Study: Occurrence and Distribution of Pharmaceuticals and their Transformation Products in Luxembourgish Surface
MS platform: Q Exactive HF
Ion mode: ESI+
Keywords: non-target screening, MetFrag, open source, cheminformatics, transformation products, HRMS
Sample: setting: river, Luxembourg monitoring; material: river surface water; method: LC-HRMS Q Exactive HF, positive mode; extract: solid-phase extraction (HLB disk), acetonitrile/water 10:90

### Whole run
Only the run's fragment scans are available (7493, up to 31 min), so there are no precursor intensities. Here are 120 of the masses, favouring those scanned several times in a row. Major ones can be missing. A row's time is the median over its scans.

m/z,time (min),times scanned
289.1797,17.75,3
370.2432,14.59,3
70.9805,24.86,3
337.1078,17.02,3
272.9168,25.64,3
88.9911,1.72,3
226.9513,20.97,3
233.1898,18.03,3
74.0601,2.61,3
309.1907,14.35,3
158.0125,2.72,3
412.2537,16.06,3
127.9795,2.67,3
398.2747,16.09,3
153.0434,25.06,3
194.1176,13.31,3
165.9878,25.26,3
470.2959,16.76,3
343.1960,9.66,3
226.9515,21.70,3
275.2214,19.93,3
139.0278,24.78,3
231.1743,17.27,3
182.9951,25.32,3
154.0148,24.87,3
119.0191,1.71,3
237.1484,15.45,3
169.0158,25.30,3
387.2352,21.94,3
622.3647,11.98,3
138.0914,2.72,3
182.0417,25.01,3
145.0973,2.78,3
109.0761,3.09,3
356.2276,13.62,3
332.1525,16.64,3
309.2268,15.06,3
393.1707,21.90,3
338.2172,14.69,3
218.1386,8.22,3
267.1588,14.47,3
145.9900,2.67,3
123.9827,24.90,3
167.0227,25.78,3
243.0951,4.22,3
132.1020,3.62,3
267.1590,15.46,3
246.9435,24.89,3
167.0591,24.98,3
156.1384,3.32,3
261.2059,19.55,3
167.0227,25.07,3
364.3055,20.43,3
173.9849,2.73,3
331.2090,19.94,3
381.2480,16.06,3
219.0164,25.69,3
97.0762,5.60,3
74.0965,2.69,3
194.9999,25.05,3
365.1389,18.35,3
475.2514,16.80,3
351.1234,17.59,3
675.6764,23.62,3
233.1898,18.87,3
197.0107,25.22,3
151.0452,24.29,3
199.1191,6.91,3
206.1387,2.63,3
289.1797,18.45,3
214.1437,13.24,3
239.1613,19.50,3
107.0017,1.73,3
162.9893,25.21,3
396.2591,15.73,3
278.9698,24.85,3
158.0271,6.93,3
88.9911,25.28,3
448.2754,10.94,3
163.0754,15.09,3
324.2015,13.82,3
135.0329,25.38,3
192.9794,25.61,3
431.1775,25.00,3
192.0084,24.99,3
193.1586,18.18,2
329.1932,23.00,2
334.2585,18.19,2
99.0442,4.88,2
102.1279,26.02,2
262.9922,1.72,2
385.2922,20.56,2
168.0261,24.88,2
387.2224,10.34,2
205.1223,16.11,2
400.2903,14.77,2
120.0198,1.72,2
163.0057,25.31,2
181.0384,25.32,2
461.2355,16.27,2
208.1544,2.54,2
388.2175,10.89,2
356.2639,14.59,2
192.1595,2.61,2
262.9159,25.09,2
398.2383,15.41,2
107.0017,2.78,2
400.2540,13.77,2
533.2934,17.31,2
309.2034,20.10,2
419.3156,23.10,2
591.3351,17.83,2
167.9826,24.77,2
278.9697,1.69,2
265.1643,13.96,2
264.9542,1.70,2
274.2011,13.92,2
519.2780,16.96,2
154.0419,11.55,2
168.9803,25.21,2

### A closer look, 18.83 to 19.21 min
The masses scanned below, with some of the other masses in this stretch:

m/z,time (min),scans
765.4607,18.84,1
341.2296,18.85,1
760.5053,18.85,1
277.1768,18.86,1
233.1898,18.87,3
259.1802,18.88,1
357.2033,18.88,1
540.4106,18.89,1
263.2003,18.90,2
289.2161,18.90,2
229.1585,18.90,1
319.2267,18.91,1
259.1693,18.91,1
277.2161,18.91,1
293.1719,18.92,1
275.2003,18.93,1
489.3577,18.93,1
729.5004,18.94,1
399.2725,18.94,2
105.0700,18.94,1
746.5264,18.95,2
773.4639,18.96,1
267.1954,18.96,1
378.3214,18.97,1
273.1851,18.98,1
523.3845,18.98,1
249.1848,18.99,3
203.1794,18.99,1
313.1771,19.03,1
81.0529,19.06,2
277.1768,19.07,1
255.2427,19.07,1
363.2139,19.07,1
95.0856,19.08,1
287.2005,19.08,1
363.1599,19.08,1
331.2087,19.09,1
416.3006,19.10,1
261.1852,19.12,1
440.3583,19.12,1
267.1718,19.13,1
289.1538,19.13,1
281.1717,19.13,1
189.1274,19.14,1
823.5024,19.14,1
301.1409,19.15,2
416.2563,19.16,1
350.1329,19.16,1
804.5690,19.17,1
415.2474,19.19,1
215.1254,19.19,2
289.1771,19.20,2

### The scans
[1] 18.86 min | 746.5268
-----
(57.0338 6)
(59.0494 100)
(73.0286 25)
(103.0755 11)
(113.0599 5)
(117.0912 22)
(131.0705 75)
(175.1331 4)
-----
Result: [M+NH4]+ of C36H72O14; best candidate, uncertain: CC(O)COC(C)COC(C)COC(C)COC(C)COC(C)COC(C)COC(C)COC(C)COC(C)COC(C)COCCC(=O)O. Confidence 0.66.
Structure candidates for C36H72O14 [M+NH4]+, most likely first:
  66% CC(O)COC(C)COC(C)COC(C)COC(C)COC(C)COC(C)COC(C)COC(C)COC(C)COC(C)COCCC(=O)O
  34% not listed
Peak formulas, by exact mass:
  m/z 57.0338 C3H5O+
  m/z 59.0494 C3H7O+
  m/z 73.0286 C3H5O2+
  m/z 103.0755 C5H11O2+
  m/z 113.0599 C6H9O2+
  m/z 117.0912 C6H13O2+
  m/z 131.0705 C6H11O3+
  m/z 175.1331 C9H19O3+

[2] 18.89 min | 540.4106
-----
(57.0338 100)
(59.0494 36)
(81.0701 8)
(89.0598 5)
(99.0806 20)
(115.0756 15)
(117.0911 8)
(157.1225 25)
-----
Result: C27H58NO9+; most likely C27H54O9 as [M+NH4]+. No structure assigned. Confidence 0.84. Likely class: Organooxygen compounds. This scan alone may not settle the call.
Structure candidates for C27H54O9 [M+NH4]+, most likely first:
  16% C=CCOCC(C)OCC(C)OCC(C)OCC(C)OCC(C)OCC(C)OCC(C)OCC(C)O (in silico)
  84% not listed
Peak formulas, by exact mass:
  m/z 57.0338 C3H5O+
  m/z 59.0494 C3H7O+
  m/z 81.0701 C6H9+
  m/z 89.0598 C4H9O2+
  m/z 99.0806 C6H11O+
  m/z 115.0756 C6H11O2+
  m/z 117.0911 C6H13O2+
  m/z 157.1225 C9H17O2+

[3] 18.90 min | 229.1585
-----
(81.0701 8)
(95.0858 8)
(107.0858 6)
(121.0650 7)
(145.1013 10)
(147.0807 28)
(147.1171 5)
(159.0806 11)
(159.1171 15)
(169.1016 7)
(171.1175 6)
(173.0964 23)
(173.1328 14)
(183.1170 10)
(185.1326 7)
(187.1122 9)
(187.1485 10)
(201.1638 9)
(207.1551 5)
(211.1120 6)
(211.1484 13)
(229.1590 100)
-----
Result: Ion formula C16H21O+; adduct and structure open. Confidence 1.00.
Peak formulas, by exact mass:
  m/z 81.0701 C6H9+ (C10H12O lost)
  m/z 95.0858 C7H11+ (C9H10O lost)
  m/z 107.0858 C8H11+ (C8H10O lost)
  m/z 121.0650 C8H9O+ (C8H12 lost)
  m/z 145.1013 C11H13+ (C5H8O lost)
  m/z 147.0807 C10H11O+ (C6H10 lost)
  m/z 147.1171 C11H15+ (C5H6O lost)
  m/z 159.0806 C11H11O+ (C5H10 lost)
  m/z 159.1171 C12H15+ (C4H6O lost)
  m/z 169.1016 C13H13+ (C3H8O lost)
  m/z 171.1175 C13H15+ (C3H6O lost)
  m/z 173.0964 C12H13O+ (C4H8 lost)
  m/z 173.1328 C13H17+ (C3H4O lost)
  m/z 183.1170 C14H15+ (C2H6O lost)
  m/z 185.1326 C14H17+ (C2H4O lost)
  m/z 187.1122 C13H15O+ (C3H6 lost)
  m/z 187.1485 C14H19+ (C2H2O lost)
  m/z 201.1638 C15H21+ (CO lost)
  m/z 211.1484 C16H19+ (H2O lost)
  m/z 229.1590 C16H21O+ (precursor)

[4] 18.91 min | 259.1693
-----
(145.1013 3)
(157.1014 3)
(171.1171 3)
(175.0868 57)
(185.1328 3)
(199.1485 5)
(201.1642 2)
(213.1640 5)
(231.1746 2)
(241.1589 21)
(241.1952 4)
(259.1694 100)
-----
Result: Ion formula C17H23O2+; adduct and structure open.

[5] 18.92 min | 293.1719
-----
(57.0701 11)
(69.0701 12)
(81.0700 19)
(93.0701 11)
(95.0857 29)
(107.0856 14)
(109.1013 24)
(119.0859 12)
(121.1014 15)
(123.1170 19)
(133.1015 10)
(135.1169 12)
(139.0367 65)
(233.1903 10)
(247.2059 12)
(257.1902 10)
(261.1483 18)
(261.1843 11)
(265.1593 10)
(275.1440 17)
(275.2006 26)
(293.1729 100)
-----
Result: Best ion formula, uncertain: C15H26NaO4+. This scan alone may not settle the call. Confidence 0.81.
Peak formulas, by exact mass:
  m/z 57.0701 C4H9+
  m/z 69.0701 C5H9+
  m/z 81.0700 C6H9+
  m/z 93.0701 C7H9+
  m/z 95.0857 C7H11+ (C8H15NaO4 lost)
  m/z 107.0856 C8H11+ (C7H15NaO4 lost)
  m/z 109.1013 C8H13+ (C7H13NaO4 lost)
  m/z 119.0859 C9H11+
  m/z 121.1014 C9H13+ (C6H13NaO4 lost)
  m/z 123.1170 C9H15+ (C6H11NaO4 lost)
  m/z 133.1015 C10H13+
  m/z 135.1169 C10H15+ (C5H11NaO4 lost)
  m/z 139.0367 C5H8NaO3+ (C10H18O lost)
  m/z 293.1729 C15H26NaO4+ (precursor)

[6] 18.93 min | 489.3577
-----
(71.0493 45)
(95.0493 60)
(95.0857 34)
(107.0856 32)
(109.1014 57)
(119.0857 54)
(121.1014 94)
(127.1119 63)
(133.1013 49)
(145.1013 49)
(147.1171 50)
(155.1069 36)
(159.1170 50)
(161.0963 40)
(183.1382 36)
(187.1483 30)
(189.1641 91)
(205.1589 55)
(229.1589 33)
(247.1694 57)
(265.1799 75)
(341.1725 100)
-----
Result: Ion formula C30H49O5+; adduct and structure open. Confidence 1.00.
Peak formulas, by exact mass:
  m/z 71.0493 C4H7O+
  m/z 95.0493 C6H7O+
  m/z 95.0857 C7H11+
  m/z 107.0856 C8H11+
  m/z 109.1014 C8H13+
  m/z 119.0857 C9H11+
  m/z 121.1014 C9H13+
  m/z 127.1119 C8H15O+
  m/z 133.1013 C10H13+
  m/z 145.1013 C11H13+
  m/z 147.1171 C11H15+
  m/z 155.1069 C9H15O2+
  m/z 159.1170 C12H15+
  m/z 161.0963 C11H13O+
  m/z 183.1382 C11H19O2+
  m/z 187.1483 C14H19+
  m/z 189.1641 C14H21+
  m/z 205.1589 C14H21O+
  m/z 229.1589 C16H21O+
  m/z 247.1694 C16H23O2+
  m/z 265.1799 C16H25O3+

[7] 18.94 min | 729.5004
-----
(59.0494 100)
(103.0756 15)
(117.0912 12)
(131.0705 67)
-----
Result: Appears at about the same time as scan 1, and the two masses fit one molecule, C36H72O14, as [M+NH4]+ there and [M+H]+ here. That would make the ion C36H73O14+.
Peak formulas, by exact mass:
  m/z 59.0494 C3H7O+
  m/z 103.0756 C5H11O2+
  m/z 117.0912 C6H13O2+
  m/z 131.0705 C6H11O3+

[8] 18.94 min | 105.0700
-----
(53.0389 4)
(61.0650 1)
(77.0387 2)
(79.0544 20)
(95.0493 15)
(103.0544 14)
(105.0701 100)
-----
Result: Ion formula C8H9+; adduct and structure open.

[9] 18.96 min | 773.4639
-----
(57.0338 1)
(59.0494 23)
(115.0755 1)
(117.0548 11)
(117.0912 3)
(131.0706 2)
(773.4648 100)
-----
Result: Appears at about the same time as scan 1, and together they fit one molecule, C36H72O14, as [M+NH4]+ there and [M+2Na-H]+ here. Going by this scan only: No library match. No formula scored well. Low-mass fragments fit 131.0706 C6H11O3+, 117.0912 C6H13O2+, 117.0548 C5H9O3+, 59.0494 C3H7O+, 57.0338 C3H5O+.

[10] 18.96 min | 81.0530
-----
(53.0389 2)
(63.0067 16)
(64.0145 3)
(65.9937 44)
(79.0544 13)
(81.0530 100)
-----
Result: Best ion formula, uncertain: C5H6N+. What was isolated is the M+1 isotope of that ion.

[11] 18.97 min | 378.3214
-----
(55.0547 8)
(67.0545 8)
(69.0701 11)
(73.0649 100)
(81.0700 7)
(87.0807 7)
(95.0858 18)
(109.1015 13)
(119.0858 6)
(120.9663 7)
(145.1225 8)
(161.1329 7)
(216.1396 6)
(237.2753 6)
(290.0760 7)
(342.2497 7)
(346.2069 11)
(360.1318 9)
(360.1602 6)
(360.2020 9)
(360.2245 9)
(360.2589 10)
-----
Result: Best ion formula, uncertain: C20H44NO5+. Confidence 0.74.
Structure candidates, most likely first:
  14% 2-hydroxybutyl 9,10-dihydroxyhexadecanoate, CCCCCCC(O)C(O)CCCCCCCC(=O)OCC(O)CC as [M+NH4]+
  9% 2-hydroxybutyl 10,16-dihydroxyhexadecanoate, CCC(O)COC(=O)CCCCCCCCC(O)CCCCCCO as [M+NH4]+
  5% 1-[bis(4-hydroxybutoxy)amino]dodecan-2-ol, CCCCCCCCCCC(O)CN(OCCCCO)OCCCCO as [M+H]+
  72% not listed
Peak formulas, by exact mass:
  m/z 55.0547 C4H7+
  m/z 67.0545 C5H7+
  m/z 69.0701 C5H9+
  m/z 73.0649 C4H9O+
  m/z 81.0700 C6H9+
  m/z 87.0807 C5H11O+
  m/z 95.0858 C7H11+
  m/z 109.1015 C8H13+
  m/z 119.0858 C9H11+
  m/z 145.1225 C8H17O2+
  m/z 161.1329 C12H17+

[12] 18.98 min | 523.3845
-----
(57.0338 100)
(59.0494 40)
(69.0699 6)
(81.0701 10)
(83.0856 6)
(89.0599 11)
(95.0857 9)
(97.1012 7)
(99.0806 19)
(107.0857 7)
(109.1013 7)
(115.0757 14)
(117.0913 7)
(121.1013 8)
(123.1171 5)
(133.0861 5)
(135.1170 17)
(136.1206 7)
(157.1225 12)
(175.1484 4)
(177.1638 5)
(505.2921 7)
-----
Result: C27H55O9+; most likely C27H54O9 as [M+H]+. No structure assigned. Confidence 0.75. Likely class: Organooxygen compounds.
Peak formulas, by exact mass:
  m/z 57.0338 C3H5O+
  m/z 59.0494 C3H7O+
  m/z 69.0699 C5H9+
  m/z 81.0701 C6H9+
  m/z 83.0856 C6H11+
  m/z 89.0599 C4H9O2+
  m/z 95.0857 C7H11+
  m/z 97.1012 C7H13+
  m/z 99.0806 C6H11O+
  m/z 107.0857 C8H11+
  m/z 109.1013 C8H13+
  m/z 115.0757 C6H11O2+
  m/z 117.0913 C6H13O2+
  m/z 121.1013 C9H13+
  m/z 123.1171 C9H15+
  m/z 133.0861 C6H13O3+
  m/z 135.1170 C10H15+
  m/z 157.1225 C9H17O2+
  m/z 175.1484 C13H19+
  m/z 177.1638 C13H21+

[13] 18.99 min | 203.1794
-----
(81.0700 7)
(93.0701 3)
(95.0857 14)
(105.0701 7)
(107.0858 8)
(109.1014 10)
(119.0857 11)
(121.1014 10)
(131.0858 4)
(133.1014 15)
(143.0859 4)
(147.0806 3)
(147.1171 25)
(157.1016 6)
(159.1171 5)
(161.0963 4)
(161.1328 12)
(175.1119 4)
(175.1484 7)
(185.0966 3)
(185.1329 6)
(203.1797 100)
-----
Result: Ion formula C15H23+; adduct and structure open. Confidence 1.00.
Peak formulas, by exact mass:
  m/z 81.0700 C6H9+ (C9H14 lost)
  m/z 93.0701 C7H9+ (C8H14 lost)
  m/z 95.0857 C7H11+ (C8H12 lost)
  m/z 105.0701 C8H9+ (C7H14 lost)
  m/z 107.0858 C8H11+ (C7H12 lost)
  m/z 109.1014 C8H13+ (C7H10 lost)
  m/z 119.0857 C9H11+ (C6H12 lost)
  m/z 121.1014 C9H13+ (C6H10 lost)
  m/z 131.0858 C10H11+ (C5H12 lost)
  m/z 133.1014 C10H13+ (C5H10 lost)
  m/z 147.1171 C11H15+ (C4H8 lost)
  m/z 159.1171 C12H15+ (C3H8 lost)
  m/z 161.1328 C12H17+ (C3H6 lost)
  m/z 175.1484 C13H19+ (C2H4 lost)
  m/z 203.1797 C15H23+ (precursor)

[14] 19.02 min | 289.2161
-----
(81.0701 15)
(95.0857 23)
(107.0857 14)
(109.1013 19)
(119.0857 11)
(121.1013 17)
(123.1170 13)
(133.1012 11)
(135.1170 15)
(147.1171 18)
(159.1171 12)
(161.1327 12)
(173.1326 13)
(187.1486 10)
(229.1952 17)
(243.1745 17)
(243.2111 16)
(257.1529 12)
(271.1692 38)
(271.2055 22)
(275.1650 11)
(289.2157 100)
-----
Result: Ion formula C19H29O2+; adduct and structure open. Confidence 1.00.
Peak formulas, by exact mass:
  m/z 81.0701 C6H9+
  m/z 95.0857 C7H11+ (C12H18O2 lost)
  m/z 107.0857 C8H11+ (C11H18O2 lost)
  m/z 109.1013 C8H13+ (C11H16O2 lost)
  m/z 119.0857 C9H11+ (C10H18O2 lost)
  m/z 121.1013 C9H13+ (C10H16O2 lost)
  m/z 123.1170 C9H15+ (C10H14O2 lost)
  m/z 133.1012 C10H13+ (C9H16O2 lost)
  m/z 135.1170 C10H15+ (C9H14O2 lost)
  m/z 147.1171 C11H15+ (C8H14O2 lost)
  m/z 159.1171 C12H15+ (C7H14O2 lost)
  m/z 161.1327 C12H17+ (C7H12O2 lost)
  m/z 173.1326 C13H17+ (C6H12O2 lost)
  m/z 187.1486 C14H19+ (C5H10O2 lost)
  m/z 229.1952 C17H25+ (C2H4O2 lost)
  m/z 243.1745 C17H23O+ (C2H6O lost)
  m/z 243.2111 C18H27+ (CH2O2 lost)
  m/z 271.2055 C19H27O+ (H2O lost)
  m/z 289.2157 C19H29O2+ (precursor)

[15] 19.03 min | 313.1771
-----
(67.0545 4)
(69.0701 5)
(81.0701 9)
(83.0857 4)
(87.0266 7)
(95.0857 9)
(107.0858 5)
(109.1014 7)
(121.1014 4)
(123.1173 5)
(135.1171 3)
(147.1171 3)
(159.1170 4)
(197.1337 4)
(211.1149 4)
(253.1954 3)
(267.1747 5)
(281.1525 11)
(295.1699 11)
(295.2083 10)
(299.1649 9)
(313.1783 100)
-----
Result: Best ion formula, uncertain: C18H26NaO3+. Another ion of the same compound would help confirm this. Confidence 0.87.
Peak formulas, by exact mass:
  m/z 67.0545 C5H7+
  m/z 69.0701 C5H9+
  m/z 81.0701 C6H9+
  m/z 83.0857 C6H11+
  m/z 95.0857 C7H11+
  m/z 107.0858 C8H11+
  m/z 109.1014 C8H13+
  m/z 121.1014 C9H13+ (C9H13NaO3 lost)
  m/z 123.1173 C9H15+ (C9H11NaO3 lost)
  m/z 135.1171 C10H15+ (C8H11NaO3 lost)
  m/z 147.1171 C11H15+ (C7H11NaO3 lost)
  m/z 159.1170 C12H15+ (C6H11NaO3 lost)
  m/z 197.1337 C15H17+
  m/z 281.1525 C17H22NaO2+ (CH4O lost)
  m/z 313.1783 C18H26NaO3+ (precursor)

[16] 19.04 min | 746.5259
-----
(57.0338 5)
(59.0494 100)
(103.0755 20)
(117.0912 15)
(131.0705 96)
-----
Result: C36H76NO14+; most likely C36H72O14 as [M+NH4]+. No structure assigned. Confidence 0.94. Likely class: Organooxygen compounds.
Structure candidates for C36H72O14 [M+NH4]+, most likely first:
  16% CC(O)COC(C)COC(C)COC(C)COC(C)COC(C)COC(C)COC(C)COC(C)COC(C)COC(C)COCCC(=O)O
  84% not listed
Peak formulas, by exact mass:
  m/z 57.0338 C3H5O+
  m/z 59.0494 C3H7O+
  m/z 103.0755 C5H11O2+
  m/z 117.0912 C6H13O2+
  m/z 131.0705 C6H11O3+

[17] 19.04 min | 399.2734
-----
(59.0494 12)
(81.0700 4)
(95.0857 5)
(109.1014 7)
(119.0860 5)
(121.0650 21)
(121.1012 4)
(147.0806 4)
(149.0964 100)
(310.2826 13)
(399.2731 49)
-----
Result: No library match. Candidate ion formulas, none certain: C22H39O6+, score 0.52. The first would be C22H38O6 as [M+H]+. Assuming C22H39O6+: assigned product ions: 149.0964 C10H13O+, 147.0806 C10H11O+, 121.1012 C9H13+, 121.0650 C8H9O+, 119.0860 C9H11+, 109.1014 C8H13+, 95.0857 C7H11+, 81.0700 C6H9+, 59.0494 C3H7O+.

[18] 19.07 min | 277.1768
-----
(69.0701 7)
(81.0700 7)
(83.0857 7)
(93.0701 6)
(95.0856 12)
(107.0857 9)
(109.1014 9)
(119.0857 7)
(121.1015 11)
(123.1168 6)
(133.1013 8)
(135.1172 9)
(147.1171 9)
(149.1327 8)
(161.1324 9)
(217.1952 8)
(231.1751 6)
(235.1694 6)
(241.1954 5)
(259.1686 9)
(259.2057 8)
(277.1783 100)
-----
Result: Best ion formula, uncertain: C15H26NaO3+. This scan alone may not settle the call. Confidence 0.64.
Peak formulas, by exact mass:
  m/z 69.0701 C5H9+
  m/z 81.0700 C6H9+ (C9H17NaO3 lost)
  m/z 83.0857 C6H11+ (C9H15NaO3 lost)
  m/z 93.0701 C7H9+ (C8H17NaO3 lost)
  m/z 95.0856 C7H11+ (C8H15NaO3 lost)
  m/z 107.0857 C8H11+ (C7H15NaO3 lost)
  m/z 109.1014 C8H13+ (C7H13NaO3 lost)
  m/z 119.0857 C9H11+
  m/z 121.1015 C9H13+ (C6H13NaO3 lost)
  m/z 123.1168 C9H15+ (C6H11NaO3 lost)
  m/z 133.1013 C10H13+
  m/z 135.1172 C10H15+ (C5H11NaO3 lost)
  m/z 147.1171 C11H15+
  m/z 149.1327 C11H17+ (C4H9NaO3 lost)
  m/z 161.1324 C12H17+
  m/z 235.1694 C15H23O2+
  m/z 277.1783 C15H26NaO3+ (precursor)

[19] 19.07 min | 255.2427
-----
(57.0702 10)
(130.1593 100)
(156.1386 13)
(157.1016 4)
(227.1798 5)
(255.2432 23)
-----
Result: C15H31N2O+; most likely C15H30N2O as [M+H]+. No structure assigned. Confidence 0.94. Likely class: Organic carbonic acids and derivatives.
Structure candidates for C15H30N2O [M+H]+, most likely first:
  32% 1,1-dibutyl-3-cyclohexylurea, CCCCN(CCCC)C(=O)NC1CCCCC1
  17% 3-cyclohexyl-1,1-bis(2-methylpropyl)urea, CC(C)CN(CC(C)C)C(=O)NC1CCCCC1
  51% not listed
Peak formulas, by exact mass:
  m/z 57.0702 C4H9+ (C11H22N2O lost)
  m/z 130.1593 C8H20N+ (C7H11NO lost)
  m/z 156.1386 C9H18NO+ (C6H13N lost)
  m/z 255.2432 C15H31N2O+ (precursor)

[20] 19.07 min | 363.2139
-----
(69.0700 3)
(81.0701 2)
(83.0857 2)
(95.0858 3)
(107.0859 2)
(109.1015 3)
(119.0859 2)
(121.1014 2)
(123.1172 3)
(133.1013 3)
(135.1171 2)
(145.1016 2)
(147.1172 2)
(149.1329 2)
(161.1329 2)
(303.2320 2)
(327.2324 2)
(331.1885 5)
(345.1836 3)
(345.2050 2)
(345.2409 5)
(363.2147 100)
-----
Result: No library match. No formula scored well. Losses from the precursor: H2O to 345.2050, CH4O to 331.1885. Low-mass fragments fit 161.1329 C12H17+, 149.1329 C11H17+, 147.1172 C11H15+, 145.1016 C11H13+, 135.1171 C10H15+, 133.1013 C10H13+, 123.1172 C9H15+, 121.1014 C9H13+, 119.0859 C9H11+, 109.1015 C8H13+, 107.0859 C8H11+, 95.0858 C7H11+, 83.0857 C6H11+, 81.0701 C6H9+, 69.0700 C5H9+.

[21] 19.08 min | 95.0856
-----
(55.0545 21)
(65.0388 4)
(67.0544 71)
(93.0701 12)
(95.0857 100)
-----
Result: Ion formula C7H11+; adduct and structure open. Possibly formed in the source. Confidence 1.00.
Peak formulas, by exact mass:
  m/z 55.0545 C4H7+ (C3H4 lost)
  m/z 65.0388 C5H5+ (C2H6 lost)
  m/z 67.0544 C5H7+ (C2H4 lost)
  m/z 95.0857 C7H11+ (precursor)

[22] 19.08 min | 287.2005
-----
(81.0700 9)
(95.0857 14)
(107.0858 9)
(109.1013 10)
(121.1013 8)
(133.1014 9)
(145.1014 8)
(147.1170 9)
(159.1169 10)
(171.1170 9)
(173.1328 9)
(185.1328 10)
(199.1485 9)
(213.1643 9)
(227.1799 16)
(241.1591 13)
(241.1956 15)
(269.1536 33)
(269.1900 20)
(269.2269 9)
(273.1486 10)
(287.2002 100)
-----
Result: Ion formula C19H27O2+; adduct and structure open. Confidence 0.99.
Peak formulas, by exact mass:
  m/z 81.0700 C6H9+
  m/z 95.0857 C7H11+ (C12H16O2 lost)
  m/z 107.0858 C8H11+ (C11H16O2 lost)
  m/z 109.1013 C8H13+ (C11H14O2 lost)
  m/z 121.1013 C9H13+ (C10H14O2 lost)
  m/z 133.1014 C10H13+ (C9H14O2 lost)
  m/z 145.1014 C11H13+ (C8H14O2 lost)
  m/z 147.1170 C11H15+ (C8H12O2 lost)
  m/z 159.1169 C12H15+ (C7H12O2 lost)
  m/z 171.1170 C13H15+ (C6H12O2 lost)
  m/z 173.1328 C13H17+ (C6H10O2 lost)
  m/z 185.1328 C14H17+ (C5H10O2 lost)
  m/z 199.1485 C15H19+ (C4H8O2 lost)
  m/z 213.1643 C16H21+ (C3H6O2 lost)
  m/z 227.1799 C17H23+ (C2H4O2 lost)
  m/z 241.1591 C17H21O+ (C2H6O lost)
  m/z 241.1956 C18H25+ (CH2O2 lost)
  m/z 269.1900 C19H25O+ (H2O lost)
  m/z 287.2002 C19H27O2+ (precursor)

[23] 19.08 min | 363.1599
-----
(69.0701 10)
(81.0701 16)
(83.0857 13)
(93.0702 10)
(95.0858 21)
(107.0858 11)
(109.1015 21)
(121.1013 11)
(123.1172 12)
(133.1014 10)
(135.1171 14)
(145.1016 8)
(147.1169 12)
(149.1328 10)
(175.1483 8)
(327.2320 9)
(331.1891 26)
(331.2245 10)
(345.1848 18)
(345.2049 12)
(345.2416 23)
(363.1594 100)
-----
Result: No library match. No formula scored well. Low-mass fragments fit 149.1328 C11H17+, 147.1169 C11H15+, 145.1016 C11H13+, 135.1171 C10H15+, 133.1014 C10H13+, 123.1172 C9H15+, 121.1013 C9H13+, 109.1015 C8H13+, 107.0858 C8H11+, 95.0858 C7H11+, 93.0702 C7H9+, 83.0857 C6H11+, 81.0701 C6H9+, 69.0701 C5H9+.

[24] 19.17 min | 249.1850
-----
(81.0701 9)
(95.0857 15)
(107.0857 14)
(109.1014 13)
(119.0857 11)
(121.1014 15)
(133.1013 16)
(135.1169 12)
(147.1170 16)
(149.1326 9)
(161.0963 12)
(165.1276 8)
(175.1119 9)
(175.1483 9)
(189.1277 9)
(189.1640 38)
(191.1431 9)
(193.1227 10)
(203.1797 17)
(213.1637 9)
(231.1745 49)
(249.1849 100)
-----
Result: C16H25O2+; most likely C16H24O2 as [M+H]+. No structure assigned. Confidence 0.77.
Peak formulas, by exact mass:
  m/z 81.0701 C6H9+ (C10H16O2 lost)
  m/z 95.0857 C7H11+ (C9H14O2 lost)
  m/z 107.0857 C8H11+ (C8H14O2 lost)
  m/z 109.1014 C8H13+ (C8H12O2 lost)
  m/z 119.0857 C9H11+ (C7H14O2 lost)
  m/z 121.1014 C9H13+ (C7H12O2 lost)
  m/z 133.1013 C10H13+ (C6H12O2 lost)
  m/z 135.1169 C10H15+ (C6H10O2 lost)
  m/z 147.1170 C11H15+ (C5H10O2 lost)
  m/z 149.1326 C11H17+ (C5H8O2 lost)
  m/z 161.0963 C11H13O+ (C5H12O lost)
  m/z 165.1276 C11H17O+ (C5H8O lost)
  m/z 175.1119 C12H15O+ (C4H10O lost)
  m/z 175.1483 C13H19+ (C3H6O2 lost)
  m/z 189.1277 C13H17O+ (C3H8O lost)
  m/z 189.1640 C14H21+ (C2H4O2 lost)
  m/z 191.1431 C13H19O+ (C3H6O lost)
  m/z 193.1227 C12H17O2+ (C4H8 lost)
  m/z 203.1797 C15H23+ (CH2O2 lost)
  m/z 213.1637 C16H21+ (2 H2O lost)
  m/z 231.1745 C16H23O+ (H2O lost)
  m/z 249.1849 C16H25O2+ (precursor)

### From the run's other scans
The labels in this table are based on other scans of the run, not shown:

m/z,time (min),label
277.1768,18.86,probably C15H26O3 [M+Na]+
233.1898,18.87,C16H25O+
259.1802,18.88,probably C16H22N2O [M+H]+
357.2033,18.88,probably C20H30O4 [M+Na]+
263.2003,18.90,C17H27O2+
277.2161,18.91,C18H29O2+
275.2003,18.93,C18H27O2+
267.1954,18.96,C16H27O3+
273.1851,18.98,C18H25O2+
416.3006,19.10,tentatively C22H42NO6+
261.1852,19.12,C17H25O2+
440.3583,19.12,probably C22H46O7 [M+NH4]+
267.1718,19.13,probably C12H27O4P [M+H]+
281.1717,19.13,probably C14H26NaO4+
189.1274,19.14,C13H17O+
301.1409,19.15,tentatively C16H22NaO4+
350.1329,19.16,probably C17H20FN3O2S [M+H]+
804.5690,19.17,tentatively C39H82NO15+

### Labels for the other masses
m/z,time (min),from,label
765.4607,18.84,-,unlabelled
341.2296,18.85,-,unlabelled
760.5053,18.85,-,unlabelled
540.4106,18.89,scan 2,probably C27H54O9 [M+NH4]+
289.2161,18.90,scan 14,C19H29O2+
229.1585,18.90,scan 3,C16H21O+
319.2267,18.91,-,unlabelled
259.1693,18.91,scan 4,probably C17H23O2+
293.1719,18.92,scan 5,tentatively C15H26NaO4+
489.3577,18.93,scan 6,C30H49O5+
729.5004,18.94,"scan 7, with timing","probably [M+H]+ of the molecule that gives 746.5264 (C36H72O14), usually a lab contaminant"
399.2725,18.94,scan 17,unlabelled
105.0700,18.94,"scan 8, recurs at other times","probably C8H9+ (perhaps background, or a peak's tail)"
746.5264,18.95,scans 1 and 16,"tentatively CC(O)COC(C)COC(C)COC(C)COC(C)COC(C)COC(C)COC(C)COC(C)COC(C)COC(C)COCCC(=O)O, C36H72O14 [M+NH4]+, usually a lab contaminant"
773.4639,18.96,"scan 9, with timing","probably [M+2Na-H]+ of the molecule that gives 746.5264 (C36H72O14), usually a lab contaminant"
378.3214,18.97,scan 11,tentatively C20H44NO5+
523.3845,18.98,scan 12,probably C27H54O9 [M+H]+
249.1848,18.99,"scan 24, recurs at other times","probably C16H24O2 [M+H]+ (perhaps background, or a peak's tail)"
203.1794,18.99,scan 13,C15H23+
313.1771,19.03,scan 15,tentatively C18H26NaO3+
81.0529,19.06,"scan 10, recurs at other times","perhaps an isotope peak of C5H6N+ (perhaps background, or a peak's tail)"
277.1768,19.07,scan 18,tentatively C15H26NaO3+
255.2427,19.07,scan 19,probably C15H30N2O [M+H]+
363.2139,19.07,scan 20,unlabelled
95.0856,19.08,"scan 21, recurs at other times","C7H11+ (perhaps background, or a peak's tail)"
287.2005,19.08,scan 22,C19H27O2+
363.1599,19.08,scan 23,unlabelled
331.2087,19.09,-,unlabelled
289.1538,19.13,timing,probably [M+Na]+ of the molecule that gives 267.1718 (C12H27O4P)
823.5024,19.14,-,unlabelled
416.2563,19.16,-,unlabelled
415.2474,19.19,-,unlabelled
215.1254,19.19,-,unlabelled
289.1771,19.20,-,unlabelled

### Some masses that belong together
- At 18.95 min, 3 masses probably come from one molecule, tentatively CC(O)COC(C)COC(C)COC(C)COC(C)COC(C)COC(C)COC(C)COC(C)COC(C)COC(C)COCCC(=O)O (C36H72O14), usually a lab contaminant: 746.5264 [M+NH4]+, 729.5004 [M+H]+ and 773.4639 [M+2Na-H]+.
- At 19.13 min, 2 masses probably come from one molecule, C12H27O4P: 267.1718 [M+H]+ and 289.1538 [M+Na]+.